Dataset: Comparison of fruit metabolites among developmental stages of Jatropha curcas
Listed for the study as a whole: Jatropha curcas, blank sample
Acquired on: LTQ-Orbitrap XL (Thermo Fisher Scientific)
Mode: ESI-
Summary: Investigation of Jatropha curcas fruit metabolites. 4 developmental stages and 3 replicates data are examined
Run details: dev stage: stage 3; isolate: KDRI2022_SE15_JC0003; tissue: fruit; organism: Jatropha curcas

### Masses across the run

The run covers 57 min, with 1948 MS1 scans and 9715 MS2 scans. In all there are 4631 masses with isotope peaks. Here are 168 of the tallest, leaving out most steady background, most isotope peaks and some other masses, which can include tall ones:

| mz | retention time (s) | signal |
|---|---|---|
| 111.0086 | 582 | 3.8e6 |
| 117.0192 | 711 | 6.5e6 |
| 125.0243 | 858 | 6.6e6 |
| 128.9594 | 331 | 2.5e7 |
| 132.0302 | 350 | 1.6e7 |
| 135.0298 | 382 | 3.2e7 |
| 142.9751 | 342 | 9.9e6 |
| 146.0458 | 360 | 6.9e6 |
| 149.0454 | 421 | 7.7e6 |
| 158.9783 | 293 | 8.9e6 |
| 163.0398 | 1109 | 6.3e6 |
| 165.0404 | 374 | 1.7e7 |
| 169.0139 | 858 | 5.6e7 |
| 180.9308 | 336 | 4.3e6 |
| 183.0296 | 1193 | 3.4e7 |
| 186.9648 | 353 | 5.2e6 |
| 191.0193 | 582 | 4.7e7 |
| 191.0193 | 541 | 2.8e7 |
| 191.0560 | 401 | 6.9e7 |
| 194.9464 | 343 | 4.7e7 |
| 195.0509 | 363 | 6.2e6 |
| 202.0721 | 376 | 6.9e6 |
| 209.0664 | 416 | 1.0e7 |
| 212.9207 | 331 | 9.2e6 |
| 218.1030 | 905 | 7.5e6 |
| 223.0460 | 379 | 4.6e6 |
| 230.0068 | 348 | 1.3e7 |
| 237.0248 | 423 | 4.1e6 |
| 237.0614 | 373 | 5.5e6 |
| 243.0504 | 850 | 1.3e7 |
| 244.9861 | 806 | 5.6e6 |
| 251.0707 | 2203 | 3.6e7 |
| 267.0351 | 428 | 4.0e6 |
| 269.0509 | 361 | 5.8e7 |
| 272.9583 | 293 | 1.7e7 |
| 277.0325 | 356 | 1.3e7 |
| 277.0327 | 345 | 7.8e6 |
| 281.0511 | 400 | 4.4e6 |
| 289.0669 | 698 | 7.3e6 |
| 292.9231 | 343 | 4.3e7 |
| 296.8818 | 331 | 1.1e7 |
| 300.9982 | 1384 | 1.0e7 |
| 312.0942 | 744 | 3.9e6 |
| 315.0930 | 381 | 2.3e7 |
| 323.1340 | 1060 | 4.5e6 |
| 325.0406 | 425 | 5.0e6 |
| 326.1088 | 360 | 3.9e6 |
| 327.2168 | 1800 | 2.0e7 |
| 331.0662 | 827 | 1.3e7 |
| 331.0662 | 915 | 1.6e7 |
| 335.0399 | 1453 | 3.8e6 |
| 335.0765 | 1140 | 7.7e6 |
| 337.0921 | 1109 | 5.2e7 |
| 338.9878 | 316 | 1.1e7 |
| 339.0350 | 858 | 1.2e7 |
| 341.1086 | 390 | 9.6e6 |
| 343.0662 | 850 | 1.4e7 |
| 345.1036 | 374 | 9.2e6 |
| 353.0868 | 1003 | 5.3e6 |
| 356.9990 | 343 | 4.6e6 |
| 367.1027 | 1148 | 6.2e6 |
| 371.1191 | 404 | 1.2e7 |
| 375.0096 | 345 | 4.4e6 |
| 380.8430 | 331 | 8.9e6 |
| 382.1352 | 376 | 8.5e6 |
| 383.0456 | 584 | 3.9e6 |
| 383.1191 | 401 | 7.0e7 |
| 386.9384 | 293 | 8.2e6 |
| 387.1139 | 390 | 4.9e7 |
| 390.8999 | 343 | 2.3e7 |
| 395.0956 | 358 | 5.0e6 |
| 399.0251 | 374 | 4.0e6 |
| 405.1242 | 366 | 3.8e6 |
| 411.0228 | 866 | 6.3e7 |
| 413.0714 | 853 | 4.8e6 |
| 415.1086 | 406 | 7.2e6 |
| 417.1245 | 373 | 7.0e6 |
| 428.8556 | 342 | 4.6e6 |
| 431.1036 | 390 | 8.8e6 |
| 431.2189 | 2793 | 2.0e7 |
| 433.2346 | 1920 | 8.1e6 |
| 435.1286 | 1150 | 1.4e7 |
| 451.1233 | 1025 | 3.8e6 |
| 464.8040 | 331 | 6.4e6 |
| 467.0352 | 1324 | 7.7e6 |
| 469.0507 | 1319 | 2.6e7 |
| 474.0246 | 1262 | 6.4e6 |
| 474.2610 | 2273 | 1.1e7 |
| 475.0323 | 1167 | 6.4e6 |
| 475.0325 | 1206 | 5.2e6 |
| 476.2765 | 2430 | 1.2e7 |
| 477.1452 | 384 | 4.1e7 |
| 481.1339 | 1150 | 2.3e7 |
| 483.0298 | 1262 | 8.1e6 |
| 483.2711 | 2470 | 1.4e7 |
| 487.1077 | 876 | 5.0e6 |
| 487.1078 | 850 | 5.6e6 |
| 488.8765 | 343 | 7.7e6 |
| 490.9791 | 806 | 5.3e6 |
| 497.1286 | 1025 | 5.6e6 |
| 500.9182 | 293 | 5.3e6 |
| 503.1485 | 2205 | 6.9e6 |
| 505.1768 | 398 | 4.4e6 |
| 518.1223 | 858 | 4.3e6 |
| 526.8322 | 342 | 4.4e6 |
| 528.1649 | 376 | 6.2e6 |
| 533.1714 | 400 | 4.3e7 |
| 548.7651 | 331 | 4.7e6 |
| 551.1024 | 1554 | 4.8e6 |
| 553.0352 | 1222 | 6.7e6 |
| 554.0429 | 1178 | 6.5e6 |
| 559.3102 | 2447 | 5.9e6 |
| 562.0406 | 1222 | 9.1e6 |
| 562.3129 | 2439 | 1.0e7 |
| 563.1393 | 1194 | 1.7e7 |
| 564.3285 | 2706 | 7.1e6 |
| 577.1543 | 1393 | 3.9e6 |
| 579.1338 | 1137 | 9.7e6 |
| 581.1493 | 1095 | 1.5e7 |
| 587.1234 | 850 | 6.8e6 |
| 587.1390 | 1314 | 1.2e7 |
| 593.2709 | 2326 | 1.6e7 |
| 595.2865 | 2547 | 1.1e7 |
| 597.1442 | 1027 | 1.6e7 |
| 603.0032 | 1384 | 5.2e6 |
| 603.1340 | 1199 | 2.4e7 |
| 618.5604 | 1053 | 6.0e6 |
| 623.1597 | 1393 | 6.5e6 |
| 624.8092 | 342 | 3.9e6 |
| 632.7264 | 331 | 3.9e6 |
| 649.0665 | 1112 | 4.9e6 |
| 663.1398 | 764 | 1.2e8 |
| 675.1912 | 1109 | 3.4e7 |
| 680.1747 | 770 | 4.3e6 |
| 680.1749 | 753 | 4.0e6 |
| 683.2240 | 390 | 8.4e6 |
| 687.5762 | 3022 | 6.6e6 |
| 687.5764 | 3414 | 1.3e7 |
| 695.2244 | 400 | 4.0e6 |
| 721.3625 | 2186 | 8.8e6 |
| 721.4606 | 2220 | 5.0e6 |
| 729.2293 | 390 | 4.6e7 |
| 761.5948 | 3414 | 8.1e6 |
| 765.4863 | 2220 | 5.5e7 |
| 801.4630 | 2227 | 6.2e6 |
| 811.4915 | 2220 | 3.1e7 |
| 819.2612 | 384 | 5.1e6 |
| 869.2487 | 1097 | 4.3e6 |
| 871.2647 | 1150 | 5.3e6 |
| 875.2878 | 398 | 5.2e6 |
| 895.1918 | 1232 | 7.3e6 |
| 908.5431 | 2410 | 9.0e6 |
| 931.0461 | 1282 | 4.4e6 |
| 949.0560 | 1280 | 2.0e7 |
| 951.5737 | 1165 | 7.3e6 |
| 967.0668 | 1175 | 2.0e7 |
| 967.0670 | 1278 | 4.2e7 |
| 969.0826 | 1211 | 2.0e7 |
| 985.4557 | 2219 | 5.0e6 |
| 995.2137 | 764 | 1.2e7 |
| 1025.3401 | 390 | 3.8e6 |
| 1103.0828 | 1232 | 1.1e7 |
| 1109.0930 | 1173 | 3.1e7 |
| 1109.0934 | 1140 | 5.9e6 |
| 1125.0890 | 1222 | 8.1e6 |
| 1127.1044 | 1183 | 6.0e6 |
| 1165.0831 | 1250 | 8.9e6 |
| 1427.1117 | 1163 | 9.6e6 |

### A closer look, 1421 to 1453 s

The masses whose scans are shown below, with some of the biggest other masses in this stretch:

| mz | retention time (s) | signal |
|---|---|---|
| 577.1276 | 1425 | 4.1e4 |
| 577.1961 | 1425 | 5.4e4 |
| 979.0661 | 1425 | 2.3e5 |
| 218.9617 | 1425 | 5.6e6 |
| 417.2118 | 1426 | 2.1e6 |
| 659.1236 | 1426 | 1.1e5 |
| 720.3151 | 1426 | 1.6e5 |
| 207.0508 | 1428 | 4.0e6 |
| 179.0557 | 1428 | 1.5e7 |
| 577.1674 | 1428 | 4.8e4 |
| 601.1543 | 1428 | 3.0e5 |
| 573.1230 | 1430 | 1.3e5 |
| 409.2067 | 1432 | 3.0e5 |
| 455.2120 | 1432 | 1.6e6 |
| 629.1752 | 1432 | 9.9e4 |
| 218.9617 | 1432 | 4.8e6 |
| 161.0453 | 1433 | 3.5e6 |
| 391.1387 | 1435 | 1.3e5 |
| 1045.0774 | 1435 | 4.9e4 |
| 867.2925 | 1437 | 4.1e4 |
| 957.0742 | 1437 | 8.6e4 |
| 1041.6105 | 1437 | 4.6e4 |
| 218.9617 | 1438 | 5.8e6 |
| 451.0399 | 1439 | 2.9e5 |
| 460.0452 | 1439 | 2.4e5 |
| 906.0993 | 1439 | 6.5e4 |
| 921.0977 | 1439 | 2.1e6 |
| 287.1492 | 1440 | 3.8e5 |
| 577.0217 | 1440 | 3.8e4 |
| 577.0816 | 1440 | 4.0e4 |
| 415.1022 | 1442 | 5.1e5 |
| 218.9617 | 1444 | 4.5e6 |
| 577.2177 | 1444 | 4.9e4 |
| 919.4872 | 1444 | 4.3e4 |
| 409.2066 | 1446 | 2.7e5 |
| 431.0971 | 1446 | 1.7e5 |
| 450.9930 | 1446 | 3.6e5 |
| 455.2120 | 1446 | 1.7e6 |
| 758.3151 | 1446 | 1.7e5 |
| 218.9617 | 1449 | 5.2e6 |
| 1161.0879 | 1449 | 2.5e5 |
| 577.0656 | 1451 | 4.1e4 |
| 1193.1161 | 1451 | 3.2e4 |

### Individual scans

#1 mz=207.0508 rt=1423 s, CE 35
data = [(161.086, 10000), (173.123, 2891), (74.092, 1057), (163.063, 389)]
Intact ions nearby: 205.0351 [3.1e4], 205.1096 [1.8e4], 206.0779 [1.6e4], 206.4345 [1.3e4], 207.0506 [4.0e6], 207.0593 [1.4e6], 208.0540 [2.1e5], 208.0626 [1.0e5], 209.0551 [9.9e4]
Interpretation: Tentative composition C7H11O7-. This scan alone may not settle the call. Some main peaks are unassigned, so the spectrum may be mixed.

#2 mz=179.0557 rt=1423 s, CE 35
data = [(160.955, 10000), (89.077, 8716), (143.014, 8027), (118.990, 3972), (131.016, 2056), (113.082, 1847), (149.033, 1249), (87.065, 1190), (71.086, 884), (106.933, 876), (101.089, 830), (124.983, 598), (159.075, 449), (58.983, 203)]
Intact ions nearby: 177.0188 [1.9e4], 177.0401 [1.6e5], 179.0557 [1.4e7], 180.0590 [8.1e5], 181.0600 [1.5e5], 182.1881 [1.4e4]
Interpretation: Tentative composition C6H11O6-. This ion alone may not settle the call. Some main peaks are unassigned, so the spectrum may be mixed.

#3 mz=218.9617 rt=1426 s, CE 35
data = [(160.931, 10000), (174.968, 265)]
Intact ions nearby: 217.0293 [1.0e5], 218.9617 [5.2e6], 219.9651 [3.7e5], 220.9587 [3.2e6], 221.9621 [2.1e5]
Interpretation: Ion C8H5Cl2O3-, likely [M-H]- of C8H6Cl2O3; structure open. Some main peaks are unassigned, so the spectrum may be mixed.

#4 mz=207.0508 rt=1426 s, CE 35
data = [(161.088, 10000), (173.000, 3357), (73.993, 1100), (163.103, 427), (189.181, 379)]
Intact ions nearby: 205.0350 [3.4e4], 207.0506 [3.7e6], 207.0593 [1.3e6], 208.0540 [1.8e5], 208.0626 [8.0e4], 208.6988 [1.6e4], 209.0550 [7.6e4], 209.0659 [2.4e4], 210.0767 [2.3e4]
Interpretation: Tentative composition C7H11O7-. This scan alone may not settle the call. Some main peaks are unassigned, so the spectrum may be mixed.

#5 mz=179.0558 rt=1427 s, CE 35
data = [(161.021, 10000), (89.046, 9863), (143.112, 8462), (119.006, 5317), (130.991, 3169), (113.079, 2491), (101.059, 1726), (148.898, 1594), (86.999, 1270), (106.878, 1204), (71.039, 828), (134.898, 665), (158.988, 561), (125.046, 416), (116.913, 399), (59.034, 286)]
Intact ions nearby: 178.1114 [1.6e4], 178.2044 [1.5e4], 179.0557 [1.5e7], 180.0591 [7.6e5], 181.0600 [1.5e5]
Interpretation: Tentative composition C6H11O6-. This ion alone may not settle the call. Some main peaks are unassigned, so the spectrum may be mixed.

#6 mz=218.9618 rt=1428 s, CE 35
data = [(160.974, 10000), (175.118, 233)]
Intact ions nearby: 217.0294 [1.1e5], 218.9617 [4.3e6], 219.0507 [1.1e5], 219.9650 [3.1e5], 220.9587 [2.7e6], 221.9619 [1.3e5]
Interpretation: Tentative composition C8H5Cl2O3-. This scan alone may not settle the call. Some main peaks are unassigned, so the spectrum may be mixed.

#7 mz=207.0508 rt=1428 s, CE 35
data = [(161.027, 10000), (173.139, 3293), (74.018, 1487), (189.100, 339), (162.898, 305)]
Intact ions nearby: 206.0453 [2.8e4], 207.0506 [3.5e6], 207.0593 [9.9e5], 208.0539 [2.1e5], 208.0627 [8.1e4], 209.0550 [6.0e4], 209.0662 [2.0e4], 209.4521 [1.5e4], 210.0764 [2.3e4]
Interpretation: Tentative composition C7H11O7-. This scan alone may not settle the call. Some main peaks are unassigned, so the spectrum may be mixed.

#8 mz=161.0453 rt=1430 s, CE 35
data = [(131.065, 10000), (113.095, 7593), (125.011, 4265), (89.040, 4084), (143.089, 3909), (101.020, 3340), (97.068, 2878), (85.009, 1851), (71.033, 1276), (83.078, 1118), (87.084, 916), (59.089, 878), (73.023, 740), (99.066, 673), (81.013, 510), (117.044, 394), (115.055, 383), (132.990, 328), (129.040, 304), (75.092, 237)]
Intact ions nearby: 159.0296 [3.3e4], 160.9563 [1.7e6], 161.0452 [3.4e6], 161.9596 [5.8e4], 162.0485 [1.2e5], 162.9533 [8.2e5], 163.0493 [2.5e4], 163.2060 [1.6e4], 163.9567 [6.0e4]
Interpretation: Tentative composition C6H9O5-. This ion alone may not settle the call. Some main peaks are unassigned, so the spectrum may be mixed.

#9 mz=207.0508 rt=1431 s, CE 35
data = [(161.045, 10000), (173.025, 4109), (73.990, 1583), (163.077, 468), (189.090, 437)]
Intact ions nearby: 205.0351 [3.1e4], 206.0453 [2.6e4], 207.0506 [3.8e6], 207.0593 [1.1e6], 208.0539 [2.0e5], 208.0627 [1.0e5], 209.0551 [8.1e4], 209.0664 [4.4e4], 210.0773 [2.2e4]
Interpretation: Tentative composition C7H11O7-. (p = 0.67).
Annotated peaks:
- 161.045 = C6H9O5-

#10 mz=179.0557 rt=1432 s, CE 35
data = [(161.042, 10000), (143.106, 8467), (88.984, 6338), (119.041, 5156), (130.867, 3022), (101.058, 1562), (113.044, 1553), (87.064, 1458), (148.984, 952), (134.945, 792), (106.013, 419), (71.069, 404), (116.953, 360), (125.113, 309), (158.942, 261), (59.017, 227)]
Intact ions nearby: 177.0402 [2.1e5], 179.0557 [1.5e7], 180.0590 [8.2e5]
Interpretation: Tentative composition C6H11O6-. This ion alone may not settle the call. Some main peaks are unassigned, so the spectrum may be mixed.

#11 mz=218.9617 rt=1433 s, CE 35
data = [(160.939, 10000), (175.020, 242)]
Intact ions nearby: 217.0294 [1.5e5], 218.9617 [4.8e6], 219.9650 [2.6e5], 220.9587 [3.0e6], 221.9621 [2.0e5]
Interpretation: Tentative composition C8H5Cl2O3-. Some main peaks are unassigned, so the spectrum may be mixed.

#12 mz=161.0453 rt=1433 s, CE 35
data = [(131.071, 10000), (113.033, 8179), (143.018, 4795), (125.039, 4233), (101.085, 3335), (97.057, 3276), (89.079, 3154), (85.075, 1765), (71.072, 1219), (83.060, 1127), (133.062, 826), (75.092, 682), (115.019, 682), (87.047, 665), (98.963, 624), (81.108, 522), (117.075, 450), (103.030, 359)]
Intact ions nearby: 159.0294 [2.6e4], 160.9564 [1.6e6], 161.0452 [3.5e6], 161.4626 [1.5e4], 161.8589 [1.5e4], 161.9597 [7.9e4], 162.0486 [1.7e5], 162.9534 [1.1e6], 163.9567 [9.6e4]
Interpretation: Tentative composition C6H9O5-. This ion alone may not settle the call. Some main peaks are unassigned, so the spectrum may be mixed.

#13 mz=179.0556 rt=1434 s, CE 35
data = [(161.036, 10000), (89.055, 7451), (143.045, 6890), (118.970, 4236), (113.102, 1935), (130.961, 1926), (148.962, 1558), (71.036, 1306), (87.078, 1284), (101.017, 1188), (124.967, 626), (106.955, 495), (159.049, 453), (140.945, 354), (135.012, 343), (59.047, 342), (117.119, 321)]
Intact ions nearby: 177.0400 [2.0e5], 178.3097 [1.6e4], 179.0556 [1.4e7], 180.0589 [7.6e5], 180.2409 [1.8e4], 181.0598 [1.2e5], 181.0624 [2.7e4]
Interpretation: Tentative composition C6H11O6-. This ion alone may not settle the call. Some main peaks are unassigned, so the spectrum may be mixed.

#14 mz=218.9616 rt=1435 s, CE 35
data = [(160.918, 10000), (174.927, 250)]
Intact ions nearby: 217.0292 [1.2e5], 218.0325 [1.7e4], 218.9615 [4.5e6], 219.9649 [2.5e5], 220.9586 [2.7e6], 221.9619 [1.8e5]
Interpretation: Tentative composition C8H5Cl2O3-. This scan alone may not settle the call. Some main peaks are unassigned, so the spectrum may be mixed.

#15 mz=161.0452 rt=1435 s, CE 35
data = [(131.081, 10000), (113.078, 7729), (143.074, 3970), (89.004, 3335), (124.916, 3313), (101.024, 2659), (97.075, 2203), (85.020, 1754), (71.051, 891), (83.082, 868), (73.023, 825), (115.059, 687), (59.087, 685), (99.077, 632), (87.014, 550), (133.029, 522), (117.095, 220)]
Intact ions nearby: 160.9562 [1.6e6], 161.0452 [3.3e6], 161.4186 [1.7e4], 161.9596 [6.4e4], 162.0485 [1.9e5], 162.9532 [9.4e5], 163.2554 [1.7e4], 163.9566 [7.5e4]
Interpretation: Tentative composition C6H9O5-. This ion alone may not settle the call. Some main peaks are unassigned, so the spectrum may be mixed.

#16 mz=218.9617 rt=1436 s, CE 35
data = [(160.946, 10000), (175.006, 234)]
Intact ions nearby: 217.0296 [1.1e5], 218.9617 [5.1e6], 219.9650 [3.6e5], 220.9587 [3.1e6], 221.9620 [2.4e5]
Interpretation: Tentative composition C8H5Cl2O3-. This scan alone may not settle the call. Some main peaks are unassigned, so the spectrum may be mixed.

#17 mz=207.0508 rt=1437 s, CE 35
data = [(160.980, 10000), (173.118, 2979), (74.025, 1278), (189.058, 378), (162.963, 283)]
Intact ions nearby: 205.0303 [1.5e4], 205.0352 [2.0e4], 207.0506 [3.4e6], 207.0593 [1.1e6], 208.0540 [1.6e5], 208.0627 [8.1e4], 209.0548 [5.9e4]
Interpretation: Tentative composition C7H11O7-. This scan alone may not settle the call. Some main peaks are unassigned, so the spectrum may be mixed.

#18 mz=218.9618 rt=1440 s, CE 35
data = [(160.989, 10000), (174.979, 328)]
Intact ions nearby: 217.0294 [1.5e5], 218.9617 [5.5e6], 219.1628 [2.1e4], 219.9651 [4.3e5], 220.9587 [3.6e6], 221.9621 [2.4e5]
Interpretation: Tentative composition C8H5Cl2O3-. Some main peaks are unassigned, so the spectrum may be mixed.

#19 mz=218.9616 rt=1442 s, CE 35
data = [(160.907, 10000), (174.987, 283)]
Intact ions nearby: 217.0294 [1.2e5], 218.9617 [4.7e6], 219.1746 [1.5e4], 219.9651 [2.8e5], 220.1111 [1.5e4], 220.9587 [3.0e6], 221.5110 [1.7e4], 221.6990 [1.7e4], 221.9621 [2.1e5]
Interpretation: Tentative composition C8H5Cl2O3-. This scan alone may not settle the call. Some main peaks are unassigned, so the spectrum may be mixed.

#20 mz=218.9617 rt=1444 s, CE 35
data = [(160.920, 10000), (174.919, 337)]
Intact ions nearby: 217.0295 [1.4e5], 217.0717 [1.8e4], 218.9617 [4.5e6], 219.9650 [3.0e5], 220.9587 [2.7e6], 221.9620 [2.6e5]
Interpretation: Tentative composition C8H5Cl2O3-. This scan alone may not settle the call. Some main peaks are unassigned, so the spectrum may be mixed.

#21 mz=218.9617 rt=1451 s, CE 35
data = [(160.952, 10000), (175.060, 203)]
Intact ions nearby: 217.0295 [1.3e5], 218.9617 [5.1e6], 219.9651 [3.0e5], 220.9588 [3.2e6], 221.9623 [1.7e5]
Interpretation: The ion is C8H5Cl2O3-. This scan alone may not settle the call. Some main peaks are unassigned, so the spectrum may be mixed.

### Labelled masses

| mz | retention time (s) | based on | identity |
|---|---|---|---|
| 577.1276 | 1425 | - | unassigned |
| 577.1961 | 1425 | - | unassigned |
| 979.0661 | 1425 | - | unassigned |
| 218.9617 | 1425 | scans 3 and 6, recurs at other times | probably C8H6Cl2O3 [M-H]- (the spectrum may be mixed) (perhaps background, or a peak's tail) |
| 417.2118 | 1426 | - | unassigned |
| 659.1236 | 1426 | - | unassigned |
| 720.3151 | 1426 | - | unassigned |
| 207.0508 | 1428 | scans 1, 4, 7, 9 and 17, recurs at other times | tentatively C7H11O7- (the spectrum may be mixed) (perhaps background, or a peak's tail) |
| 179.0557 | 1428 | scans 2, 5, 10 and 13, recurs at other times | tentatively C6H11O6- (the spectrum may be mixed) (perhaps background, or a peak's tail) |
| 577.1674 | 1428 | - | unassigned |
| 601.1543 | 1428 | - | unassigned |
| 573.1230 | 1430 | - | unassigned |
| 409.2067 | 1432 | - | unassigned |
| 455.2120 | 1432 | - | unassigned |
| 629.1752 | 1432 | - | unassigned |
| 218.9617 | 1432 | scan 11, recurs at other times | tentatively C8H5Cl2O3- (the spectrum may be mixed) (perhaps background, or a peak's tail) |
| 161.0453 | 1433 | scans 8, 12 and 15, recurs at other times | tentatively C6H9O5- (the spectrum may be mixed) (perhaps background, or a peak's tail) |
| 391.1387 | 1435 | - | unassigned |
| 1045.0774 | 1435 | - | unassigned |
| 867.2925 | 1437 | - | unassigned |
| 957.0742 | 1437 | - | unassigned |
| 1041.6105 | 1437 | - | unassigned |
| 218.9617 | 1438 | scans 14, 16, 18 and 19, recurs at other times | tentatively C8H5Cl2O3- (the spectrum may be mixed) (perhaps background, or a peak's tail) |
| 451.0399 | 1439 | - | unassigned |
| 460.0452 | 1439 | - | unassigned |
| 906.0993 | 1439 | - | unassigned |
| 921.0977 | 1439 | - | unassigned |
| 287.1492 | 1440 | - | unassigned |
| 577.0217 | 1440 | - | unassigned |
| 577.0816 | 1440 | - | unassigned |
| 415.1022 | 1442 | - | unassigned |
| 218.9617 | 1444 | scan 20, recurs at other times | tentatively C8H5Cl2O3- (the spectrum may be mixed) (perhaps background, or a peak's tail) |
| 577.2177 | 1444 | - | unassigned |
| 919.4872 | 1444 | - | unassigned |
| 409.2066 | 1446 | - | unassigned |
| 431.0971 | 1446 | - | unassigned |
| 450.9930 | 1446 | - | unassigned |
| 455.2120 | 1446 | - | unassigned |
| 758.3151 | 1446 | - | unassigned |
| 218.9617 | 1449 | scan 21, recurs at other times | probably C8H5Cl2O3- (the spectrum may be mixed) (perhaps background, or a peak's tail) |
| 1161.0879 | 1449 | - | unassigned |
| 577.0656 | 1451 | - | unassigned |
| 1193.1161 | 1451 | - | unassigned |